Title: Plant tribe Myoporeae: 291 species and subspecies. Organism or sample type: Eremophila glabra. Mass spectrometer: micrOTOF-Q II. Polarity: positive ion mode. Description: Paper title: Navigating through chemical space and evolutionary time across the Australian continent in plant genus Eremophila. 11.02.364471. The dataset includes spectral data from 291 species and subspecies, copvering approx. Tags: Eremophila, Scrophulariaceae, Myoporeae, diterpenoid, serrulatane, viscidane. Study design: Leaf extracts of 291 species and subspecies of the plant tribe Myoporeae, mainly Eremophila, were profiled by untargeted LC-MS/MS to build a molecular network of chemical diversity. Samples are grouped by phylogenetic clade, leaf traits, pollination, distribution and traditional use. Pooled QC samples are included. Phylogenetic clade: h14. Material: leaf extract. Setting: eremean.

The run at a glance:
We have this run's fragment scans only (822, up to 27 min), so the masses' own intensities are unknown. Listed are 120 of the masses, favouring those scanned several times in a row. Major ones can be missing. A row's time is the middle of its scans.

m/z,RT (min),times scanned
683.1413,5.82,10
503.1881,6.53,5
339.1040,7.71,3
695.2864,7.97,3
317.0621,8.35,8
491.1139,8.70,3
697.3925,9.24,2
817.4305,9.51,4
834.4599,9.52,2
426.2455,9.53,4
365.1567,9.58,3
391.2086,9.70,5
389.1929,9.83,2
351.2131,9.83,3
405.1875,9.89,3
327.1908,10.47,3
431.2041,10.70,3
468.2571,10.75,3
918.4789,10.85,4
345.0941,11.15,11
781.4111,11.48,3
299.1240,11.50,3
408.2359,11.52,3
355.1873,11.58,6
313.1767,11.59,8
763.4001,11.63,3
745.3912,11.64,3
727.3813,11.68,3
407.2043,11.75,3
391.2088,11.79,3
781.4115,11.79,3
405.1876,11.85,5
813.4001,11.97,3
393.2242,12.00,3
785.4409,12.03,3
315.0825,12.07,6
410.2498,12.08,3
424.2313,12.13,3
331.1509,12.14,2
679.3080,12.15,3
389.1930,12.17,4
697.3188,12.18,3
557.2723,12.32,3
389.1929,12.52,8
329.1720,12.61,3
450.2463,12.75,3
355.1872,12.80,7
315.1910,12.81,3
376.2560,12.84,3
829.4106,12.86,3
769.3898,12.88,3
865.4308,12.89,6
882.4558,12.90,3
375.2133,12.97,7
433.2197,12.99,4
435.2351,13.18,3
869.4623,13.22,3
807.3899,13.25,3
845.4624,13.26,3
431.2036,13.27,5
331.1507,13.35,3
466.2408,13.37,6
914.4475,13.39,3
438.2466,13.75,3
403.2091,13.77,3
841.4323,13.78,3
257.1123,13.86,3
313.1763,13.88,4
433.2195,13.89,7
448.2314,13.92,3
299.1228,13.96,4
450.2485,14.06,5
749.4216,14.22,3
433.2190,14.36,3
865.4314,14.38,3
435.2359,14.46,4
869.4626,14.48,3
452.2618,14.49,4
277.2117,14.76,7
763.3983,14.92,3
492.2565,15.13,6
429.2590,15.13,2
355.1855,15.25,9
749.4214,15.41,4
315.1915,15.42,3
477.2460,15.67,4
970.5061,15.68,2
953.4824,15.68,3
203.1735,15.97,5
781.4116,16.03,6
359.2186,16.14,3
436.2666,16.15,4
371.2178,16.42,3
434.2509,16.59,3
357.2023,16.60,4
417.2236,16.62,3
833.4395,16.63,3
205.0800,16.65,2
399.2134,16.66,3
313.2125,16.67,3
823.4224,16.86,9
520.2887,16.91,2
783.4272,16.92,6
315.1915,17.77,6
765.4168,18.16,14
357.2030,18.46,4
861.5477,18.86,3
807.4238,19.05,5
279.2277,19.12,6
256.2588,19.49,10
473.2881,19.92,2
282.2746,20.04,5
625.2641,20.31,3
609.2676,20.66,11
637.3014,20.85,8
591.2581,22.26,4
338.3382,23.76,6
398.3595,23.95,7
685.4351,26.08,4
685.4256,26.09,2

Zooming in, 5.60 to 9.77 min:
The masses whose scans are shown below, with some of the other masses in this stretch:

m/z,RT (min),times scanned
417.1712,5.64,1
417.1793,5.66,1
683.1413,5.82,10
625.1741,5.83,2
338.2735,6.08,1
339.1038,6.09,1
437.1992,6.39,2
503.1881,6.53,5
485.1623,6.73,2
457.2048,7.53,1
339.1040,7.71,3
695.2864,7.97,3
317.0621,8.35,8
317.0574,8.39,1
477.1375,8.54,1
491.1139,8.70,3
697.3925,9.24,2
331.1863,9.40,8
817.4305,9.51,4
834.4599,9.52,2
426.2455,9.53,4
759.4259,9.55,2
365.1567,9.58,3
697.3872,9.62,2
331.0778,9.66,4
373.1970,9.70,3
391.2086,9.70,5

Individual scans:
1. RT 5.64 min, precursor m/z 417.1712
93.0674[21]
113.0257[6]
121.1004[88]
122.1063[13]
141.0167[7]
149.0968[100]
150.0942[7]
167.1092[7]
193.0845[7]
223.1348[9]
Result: The ion is C19H29O10+. This scan alone may not settle the call. Estimated probability 0.98.
Assigned peaks:
  121.1004 = C9H13+
  141.0167 = C6H5O4+
  149.0968 = C10H13O+
  193.0845 = C11H13O3+
  223.1348 = C13H19O3+

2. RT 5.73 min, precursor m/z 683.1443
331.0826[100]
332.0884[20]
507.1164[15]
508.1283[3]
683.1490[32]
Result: The ion is C29H31O19+. Estimated probability 0.94. Class: Flavonoids. This scan alone may not settle the call.
Assigned peaks:
  331.0826 = C17H15O7+
  683.1490 = C29H31O19+ (precursor)

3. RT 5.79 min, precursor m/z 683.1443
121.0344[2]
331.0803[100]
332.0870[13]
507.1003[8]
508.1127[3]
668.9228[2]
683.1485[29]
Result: C29H31O19+; most likely C29H30O19 as [M+H]+. No structure assigned. Estimated probability 0.92.
Ranked candidates for C29H30O19 [M+H]+:
  Tricin 7-diglucuronoside, COc1cc(-c2cc(=O)c3c(O)cc(OC4OC(C(=O)O)C(O)C(O)C4OC4OC(C(=O)O)C(O)C(O)C4O)cc3o2)cc(OC)c1O: 0.19
  O=C(O)C1OC(OC(=O)C2OC(Oc3cc(O)c4c(=O)cc(-c5cc(O)c(O)c(CCO)c5)oc4c3)C(O)C(O)C2O)C(O)C(O)C1O: 0.09
  not listed: 0.72
Assigned peaks:
  331.0803 = C17H15O7+
  507.1003 = C19H23O16+
  683.1485 = C29H31O19+ (precursor)

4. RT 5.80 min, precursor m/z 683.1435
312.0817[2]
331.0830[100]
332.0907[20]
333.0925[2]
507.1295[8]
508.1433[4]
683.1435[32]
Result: The ion is C29H31O19+. This scan alone may not settle the call. Estimated probability 0.96.

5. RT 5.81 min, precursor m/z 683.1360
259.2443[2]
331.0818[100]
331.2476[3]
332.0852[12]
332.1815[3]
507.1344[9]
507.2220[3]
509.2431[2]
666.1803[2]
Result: The ion is C29H31O19+. This scan alone may not settle the call. Estimated probability 0.91.
Assigned peaks:
  331.0818 = C17H15O7+

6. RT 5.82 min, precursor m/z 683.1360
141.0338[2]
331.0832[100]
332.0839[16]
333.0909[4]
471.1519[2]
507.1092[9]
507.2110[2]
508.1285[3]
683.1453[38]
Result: Ion formula probably C29H31O19+. This scan alone may not settle the call. Estimated probability 0.89.
Assigned peaks:
  333.0909 = C24H13O2+
  507.1092 = C23H23O13+
  683.1453 = C29H31O19+ (precursor)

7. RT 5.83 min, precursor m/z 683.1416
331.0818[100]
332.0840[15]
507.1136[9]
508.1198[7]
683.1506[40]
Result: Ion formula probably C29H31O19+. Estimated probability 0.72.
Assigned peaks:
  331.0818 = C17H15O7+
  507.1136 = C23H23O13+
  683.1506 = C29H31O19+ (precursor)

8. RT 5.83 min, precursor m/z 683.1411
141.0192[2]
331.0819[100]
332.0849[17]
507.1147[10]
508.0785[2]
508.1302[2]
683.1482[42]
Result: Ion formula probably C29H31O19+. This scan alone may not settle the call. Estimated probability 0.87.
Assigned peaks:
  331.0819 = C17H15O7+
  507.1147 = C23H23O13+
  683.1482 = C29H31O19+ (precursor)

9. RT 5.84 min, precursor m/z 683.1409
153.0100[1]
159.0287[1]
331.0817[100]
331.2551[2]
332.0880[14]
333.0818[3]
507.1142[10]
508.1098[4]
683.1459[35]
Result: The ion is C29H31O19+. This scan alone may not settle the call. Estimated probability 0.91.
Assigned peaks:
  331.0817 = C17H15O7+
  507.1142 = C23H23O13+
  683.1459 = C29H31O19+ (precursor)

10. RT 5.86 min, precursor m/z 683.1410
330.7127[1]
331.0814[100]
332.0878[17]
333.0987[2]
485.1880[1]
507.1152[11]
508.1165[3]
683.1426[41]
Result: Ion formula probably C29H31O19+. Estimated probability 0.88. Class: Flavonoids. This scan alone may not settle the call.
Assigned peaks:
  331.0814 = C17H15O7+
  507.1152 = C23H23O13+
  683.1426 = C29H31O19+ (precursor)

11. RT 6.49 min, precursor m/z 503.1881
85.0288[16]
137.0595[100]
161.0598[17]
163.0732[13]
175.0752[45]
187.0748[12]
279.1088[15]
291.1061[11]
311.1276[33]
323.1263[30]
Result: The ion is C26H31O10+. Estimated probability 1.00.
Assigned peaks:
  85.0288 = C4H5O2+
  137.0595 = C8H9O2+
  161.0598 = C10H9O2+
  175.0752 = C11H11O2+
  187.0748 = C12H11O2+
  279.1088 = C11H19O8+
  291.1061 = C12H19O8+
  311.1276 = C19H19O4+
  323.1263 = C20H19O4+

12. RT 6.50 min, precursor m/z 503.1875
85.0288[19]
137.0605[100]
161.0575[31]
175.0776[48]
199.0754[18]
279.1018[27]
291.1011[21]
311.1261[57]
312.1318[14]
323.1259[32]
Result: The ion is C26H31O10+. Estimated probability 1.00.
Assigned peaks:
  85.0288 = C4H5O2+
  137.0605 = C8H9O2+
  199.0754 = C13H11O2+
  279.1018 = C18H15O3+
  291.1011 = C19H15O3+
  311.1261 = C19H19O4+
  323.1259 = C20H19O4+

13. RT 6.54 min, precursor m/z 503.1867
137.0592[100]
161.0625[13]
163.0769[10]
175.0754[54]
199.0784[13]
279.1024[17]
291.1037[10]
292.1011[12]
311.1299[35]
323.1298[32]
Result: The ion is C26H31O10+. Estimated probability 1.00.
Assigned peaks:
  137.0592 = C8H9O2+
  163.0769 = C10H11O2+
  175.0754 = C11H11O2+
  279.1024 = C18H15O3+
  323.1298 = C20H19O4+

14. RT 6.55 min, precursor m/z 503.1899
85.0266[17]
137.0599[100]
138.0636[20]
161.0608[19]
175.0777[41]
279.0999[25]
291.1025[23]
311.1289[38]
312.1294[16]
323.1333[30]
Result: The ion is C26H31O10+. Estimated probability 1.00.
Assigned peaks:
  85.0266 = C4H5O2+
  137.0599 = C8H9O2+
  161.0608 = C10H9O2+
  279.0999 = C18H15O3+
  291.1025 = C19H15O3+
  311.1289 = C19H19O4+
  323.1333 = C13H23O9+

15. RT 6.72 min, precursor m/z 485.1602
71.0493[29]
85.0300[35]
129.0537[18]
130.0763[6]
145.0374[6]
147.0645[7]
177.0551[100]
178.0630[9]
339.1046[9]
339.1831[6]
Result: The ion is C22H29O12+. Estimated probability 0.99.
Assigned peaks:
  71.0493 = C4H7O+
  85.0300 = C4H5O2+
  129.0537 = C6H9O3+
  147.0645 = C6H11O4+
  177.0551 = C10H9O3+
  339.1046 = C16H19O8+
  339.1831 = C18H27O6+

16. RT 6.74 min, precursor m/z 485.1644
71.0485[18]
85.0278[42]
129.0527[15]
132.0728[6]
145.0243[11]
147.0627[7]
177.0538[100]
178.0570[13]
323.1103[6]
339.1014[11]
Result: The ion is C22H29O12+. Estimated probability 0.99.
Assigned peaks:
  71.0485 = C4H7O+
  85.0278 = C4H5O2+
  129.0527 = C6H9O3+
  177.0538 = C10H9O3+
  323.1103 = C16H19O7+

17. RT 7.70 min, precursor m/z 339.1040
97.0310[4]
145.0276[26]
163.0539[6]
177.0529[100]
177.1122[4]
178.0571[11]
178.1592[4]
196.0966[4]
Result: Ion formula probably C16H19O8+. Estimated probability 0.79. Class: Cinnamic acids and derivatives.
Assigned peaks:
  145.0276 = C9H5O2+
  163.0539 = C13H7+
  177.0529 = C10H9O3+

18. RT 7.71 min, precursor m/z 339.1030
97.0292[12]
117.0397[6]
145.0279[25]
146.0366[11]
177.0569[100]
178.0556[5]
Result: Ion formula probably C16H19O8+. Much of the strong signal is not assigned to this ion.

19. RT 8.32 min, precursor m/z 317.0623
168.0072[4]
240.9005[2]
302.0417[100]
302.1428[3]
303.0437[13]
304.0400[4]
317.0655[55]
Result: Ion formula probably C16H13O7+. This scan alone may not settle the call. Estimated probability 0.78.

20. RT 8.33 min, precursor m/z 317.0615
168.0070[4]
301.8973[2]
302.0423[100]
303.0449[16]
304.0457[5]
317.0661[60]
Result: Ion formula probably C16H13O7+. Estimated probability 0.80.

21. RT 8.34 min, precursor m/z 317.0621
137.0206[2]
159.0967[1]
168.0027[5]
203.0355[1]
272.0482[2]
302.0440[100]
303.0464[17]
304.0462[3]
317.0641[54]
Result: The ion is C16H13O7+. Estimated probability 0.96. Class: Flavonoids. This scan alone may not settle the call.

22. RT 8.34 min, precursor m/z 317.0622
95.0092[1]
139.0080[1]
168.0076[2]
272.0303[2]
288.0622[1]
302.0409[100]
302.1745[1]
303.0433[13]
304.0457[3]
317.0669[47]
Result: Ion formula probably C16H13O7+. This scan alone may not settle the call. Estimated probability 0.78.

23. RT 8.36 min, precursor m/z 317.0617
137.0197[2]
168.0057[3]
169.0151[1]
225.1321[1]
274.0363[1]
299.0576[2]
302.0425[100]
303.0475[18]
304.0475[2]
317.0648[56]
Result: The ion is C16H13O7+. This scan alone may not settle the call. Estimated probability 0.96.

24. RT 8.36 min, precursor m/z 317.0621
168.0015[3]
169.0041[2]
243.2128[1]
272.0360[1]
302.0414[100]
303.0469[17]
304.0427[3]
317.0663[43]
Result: The ion is C16H13O7+. This scan alone may not settle the call. Estimated probability 0.98.

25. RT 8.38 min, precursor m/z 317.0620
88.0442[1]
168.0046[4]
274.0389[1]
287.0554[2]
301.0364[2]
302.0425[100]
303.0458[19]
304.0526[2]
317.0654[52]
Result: The ion is C16H13O7+. Estimated probability 1.00.

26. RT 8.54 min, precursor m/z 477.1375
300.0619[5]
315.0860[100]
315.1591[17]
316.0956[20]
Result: Likely cirsimarin, COc1cc2oc(-c3ccc(OC4OC(CO)C(O)C(O)C4O)cc3)cc(=O)c2c(O)c1OC or a close isomer (C23H24O11, [M+H]+). Estimated probability 0.78.
Assigned peaks:
  315.0860 = C17H15O6+
  315.1591 = C19H23O4+

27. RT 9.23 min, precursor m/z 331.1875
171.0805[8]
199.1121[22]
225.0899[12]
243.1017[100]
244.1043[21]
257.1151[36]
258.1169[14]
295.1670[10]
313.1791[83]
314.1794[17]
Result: Ion formula probably C20H27O4+. The call may need more than this one scan. Estimated probability 0.57.
Assigned peaks:
  171.0805 = C12H11O+
  199.1121 = C14H15O+
  243.1017 = C15H15O3+
  257.1151 = C16H17O3+
  295.1670 = C20H23O2+
  313.1791 = C20H25O3+

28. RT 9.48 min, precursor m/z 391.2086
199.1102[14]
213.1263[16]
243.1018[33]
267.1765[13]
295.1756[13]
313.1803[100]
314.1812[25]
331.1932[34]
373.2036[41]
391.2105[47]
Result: C22H31O6+; most likely C22H30O6 as [M+H]+. No structure assigned. Estimated probability 0.79.
Assigned peaks:
  199.1102 = C14H15O+
  213.1263 = C15H17O+
  243.1018 = C15H15O3+
  267.1765 = C19H23O+
  313.1803 = C20H25O3+
  331.1932 = C20H27O4+
  373.2036 = C22H29O5+
  391.2105 = C22H31O6+ (precursor)

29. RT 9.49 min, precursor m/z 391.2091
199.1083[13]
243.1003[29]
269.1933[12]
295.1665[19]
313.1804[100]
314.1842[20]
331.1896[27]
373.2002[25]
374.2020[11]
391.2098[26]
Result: C22H31O6+; most likely C22H30O6 as [M+H]+. No structure assigned. Estimated probability 0.81.
Assigned peaks:
  243.1003 = C15H15O3+
  295.1665 = C20H23O2+
  313.1804 = C20H25O3+
  331.1896 = C20H27O4+
  373.2002 = C22H29O5+
  391.2098 = C22H31O6+ (precursor)

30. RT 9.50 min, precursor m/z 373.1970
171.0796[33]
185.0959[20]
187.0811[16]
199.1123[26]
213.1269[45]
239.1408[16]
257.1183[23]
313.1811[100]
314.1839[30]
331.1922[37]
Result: Ion formula probably C22H29O5+. Another ion of the same compound would help confirm this. Estimated probability 0.69.
Assigned peaks:
  171.0796 = C12H11O+
  185.0959 = C13H13O+
  199.1123 = C14H15O+
  213.1269 = C15H17O+
  239.1408 = C17H19O+
  257.1183 = C16H17O3+
  313.1811 = C20H25O3+
  331.1922 = C20H27O4+

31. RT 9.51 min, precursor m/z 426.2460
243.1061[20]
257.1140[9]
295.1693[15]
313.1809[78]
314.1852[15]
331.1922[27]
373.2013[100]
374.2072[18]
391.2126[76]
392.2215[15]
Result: C22H36NO7+; most likely C22H32O7 as [M+NH4]+. No structure assigned. Estimated probability 0.80.
Assigned peaks:
  295.1693 = C20H23O2+
  313.1809 = C20H25O3+
  331.1922 = C20H27O4+
  373.2013 = C22H29O5+
  391.2126 = C22H31O6+

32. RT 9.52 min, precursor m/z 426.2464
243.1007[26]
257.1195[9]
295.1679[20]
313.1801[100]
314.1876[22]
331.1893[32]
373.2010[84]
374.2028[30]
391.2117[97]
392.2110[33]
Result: The ion is C22H36NO7+. Estimated probability 0.94.
Assigned peaks:
  295.1679 = C20H23O2+
  313.1801 = C20H25O3+
  331.1893 = C20H27O4+
  373.2010 = C22H29O5+
  391.2117 = C22H31O6+
  392.2110 = C21H30NO6+

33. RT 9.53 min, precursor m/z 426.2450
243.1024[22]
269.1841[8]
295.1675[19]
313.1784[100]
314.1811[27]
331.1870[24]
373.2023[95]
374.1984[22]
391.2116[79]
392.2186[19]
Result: The ion is C22H36NO7+. Estimated probability 0.94.
Assigned peaks:
  295.1675 = C20H23O2+
  313.1784 = C20H25O3+
  331.1870 = C20H27O4+
  373.2023 = C22H29O5+
  374.1984 = C21H28NO5+
  391.2116 = C22H31O6+

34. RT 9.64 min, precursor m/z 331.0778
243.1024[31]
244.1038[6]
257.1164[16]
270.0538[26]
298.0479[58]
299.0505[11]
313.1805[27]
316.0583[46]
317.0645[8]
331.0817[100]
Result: Ion formula probably C17H15O7+. Estimated probability 0.69.
Assigned peaks:
  243.1024 = C15H15O3+
  331.0817 = C17H15O7+ (precursor)

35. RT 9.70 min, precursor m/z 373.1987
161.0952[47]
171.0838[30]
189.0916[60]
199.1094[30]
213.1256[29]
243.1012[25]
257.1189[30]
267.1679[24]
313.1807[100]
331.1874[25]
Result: Ion formula probably C22H29O5+. Another ion of the same compound would help confirm this. Estimated probability 0.89.
Assigned peaks:
  161.0952 = C11H13O+
  189.0916 = C12H13O2+
  199.1094 = C14H15O+
  213.1256 = C15H17O+
  243.1012 = C15H15O3+
  257.1189 = C16H17O3+
  313.1807 = C20H25O3+
  331.1874 = C20H27O4+

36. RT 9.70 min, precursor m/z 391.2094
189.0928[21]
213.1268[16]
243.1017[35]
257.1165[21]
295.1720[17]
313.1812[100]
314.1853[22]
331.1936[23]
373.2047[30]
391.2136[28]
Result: C22H31O6+; most likely C22H30O6 as [M+H]+. No structure assigned. Estimated probability 0.81.
Assigned peaks:
  189.0928 = C12H13O2+
  213.1268 = C15H17O+
  243.1017 = C15H15O3+
  257.1165 = C16H17O3+
  295.1720 = C20H23O2+
  313.1812 = C20H25O3+
  331.1936 = C20H27O4+
  373.2047 = C22H29O5+
  391.2136 = C22H31O6+ (precursor)

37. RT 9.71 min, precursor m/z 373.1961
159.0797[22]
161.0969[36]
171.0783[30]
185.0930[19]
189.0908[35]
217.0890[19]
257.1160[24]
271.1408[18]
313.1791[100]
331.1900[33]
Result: Ion formula probably C22H29O5+. Another ion of the same compound would help confirm this. Estimated probability 0.73.
Assigned peaks:
  159.0797 = C11H11O+
  161.0969 = C11H13O+
  171.0783 = C12H11O+
  189.0908 = C12H13O2+
  257.1160 = C16H17O3+
  313.1791 = C20H25O3+
  331.1900 = C20H27O4+

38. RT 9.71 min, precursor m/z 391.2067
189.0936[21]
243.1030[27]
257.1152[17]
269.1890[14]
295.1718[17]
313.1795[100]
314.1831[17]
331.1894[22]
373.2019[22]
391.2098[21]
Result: C22H31O6+; most likely C22H30O6 as [M+H]+. No structure assigned. Estimated probability 0.80.
Assigned peaks:
  243.1030 = C15H15O3+
  257.1152 = C16H17O3+
  269.1890 = C19H25O+
  295.1718 = C20H23O2+
  313.1795 = C20H25O3+
  331.1894 = C20H27O4+
  373.2019 = C22H29O5+
  391.2098 = C22H31O6+ (precursor)

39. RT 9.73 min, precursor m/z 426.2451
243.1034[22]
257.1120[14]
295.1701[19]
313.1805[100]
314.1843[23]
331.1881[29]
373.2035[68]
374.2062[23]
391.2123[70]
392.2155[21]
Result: C22H36NO7+; most likely C22H32O7 as [M+NH4]+. No structure assigned. Estimated probability 0.80.
Assigned peaks:
  295.1701 = C20H23O2+
  313.1805 = C20H25O3+
  331.1881 = C20H27O4+
  373.2035 = C22H29O5+
  391.2123 = C22H31O6+

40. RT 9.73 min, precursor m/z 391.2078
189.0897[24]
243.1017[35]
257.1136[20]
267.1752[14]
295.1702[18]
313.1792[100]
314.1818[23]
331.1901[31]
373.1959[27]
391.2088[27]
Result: C22H31O6+; most likely C22H30O6 as [M+H]+. No structure assigned. Estimated probability 0.81.
Assigned peaks:
  189.0897 = C12H13O2+
  243.1017 = C15H15O3+
  267.1752 = C19H23O+
  295.1702 = C20H23O2+
  313.1792 = C20H25O3+
  331.1901 = C20H27O4+
  391.2088 = C22H31O6+ (precursor)

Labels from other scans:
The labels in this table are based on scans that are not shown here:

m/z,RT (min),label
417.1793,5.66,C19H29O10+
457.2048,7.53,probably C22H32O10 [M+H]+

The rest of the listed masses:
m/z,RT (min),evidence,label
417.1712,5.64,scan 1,probably C19H29O10+
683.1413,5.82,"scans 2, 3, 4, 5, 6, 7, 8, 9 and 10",probably C29H30O19 [M+H]+
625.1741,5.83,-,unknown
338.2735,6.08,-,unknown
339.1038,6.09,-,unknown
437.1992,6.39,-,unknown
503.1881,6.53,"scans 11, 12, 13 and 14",C26H31O10+
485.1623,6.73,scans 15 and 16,C22H29O12+
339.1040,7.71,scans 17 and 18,tentatively C16H19O8+
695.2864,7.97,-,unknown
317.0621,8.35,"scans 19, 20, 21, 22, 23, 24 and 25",tentatively C16H13O7+
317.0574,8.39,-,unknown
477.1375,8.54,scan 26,"likely cirsimarin or an isomer, C23H24O11 [M+H]+"
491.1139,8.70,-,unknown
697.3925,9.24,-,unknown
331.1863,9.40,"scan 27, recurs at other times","tentatively C20H27O4+ (perhaps background, or a peak's tail)"
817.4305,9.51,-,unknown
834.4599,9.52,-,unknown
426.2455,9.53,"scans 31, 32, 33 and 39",probably C22H32O7 [M+NH4]+
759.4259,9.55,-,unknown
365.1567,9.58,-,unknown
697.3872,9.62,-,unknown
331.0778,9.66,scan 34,tentatively C17H15O7+
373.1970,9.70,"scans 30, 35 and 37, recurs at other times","tentatively C22H29O5+ (perhaps background, or a peak's tail)"
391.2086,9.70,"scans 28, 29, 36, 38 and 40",probably C22H30O6 [M+H]+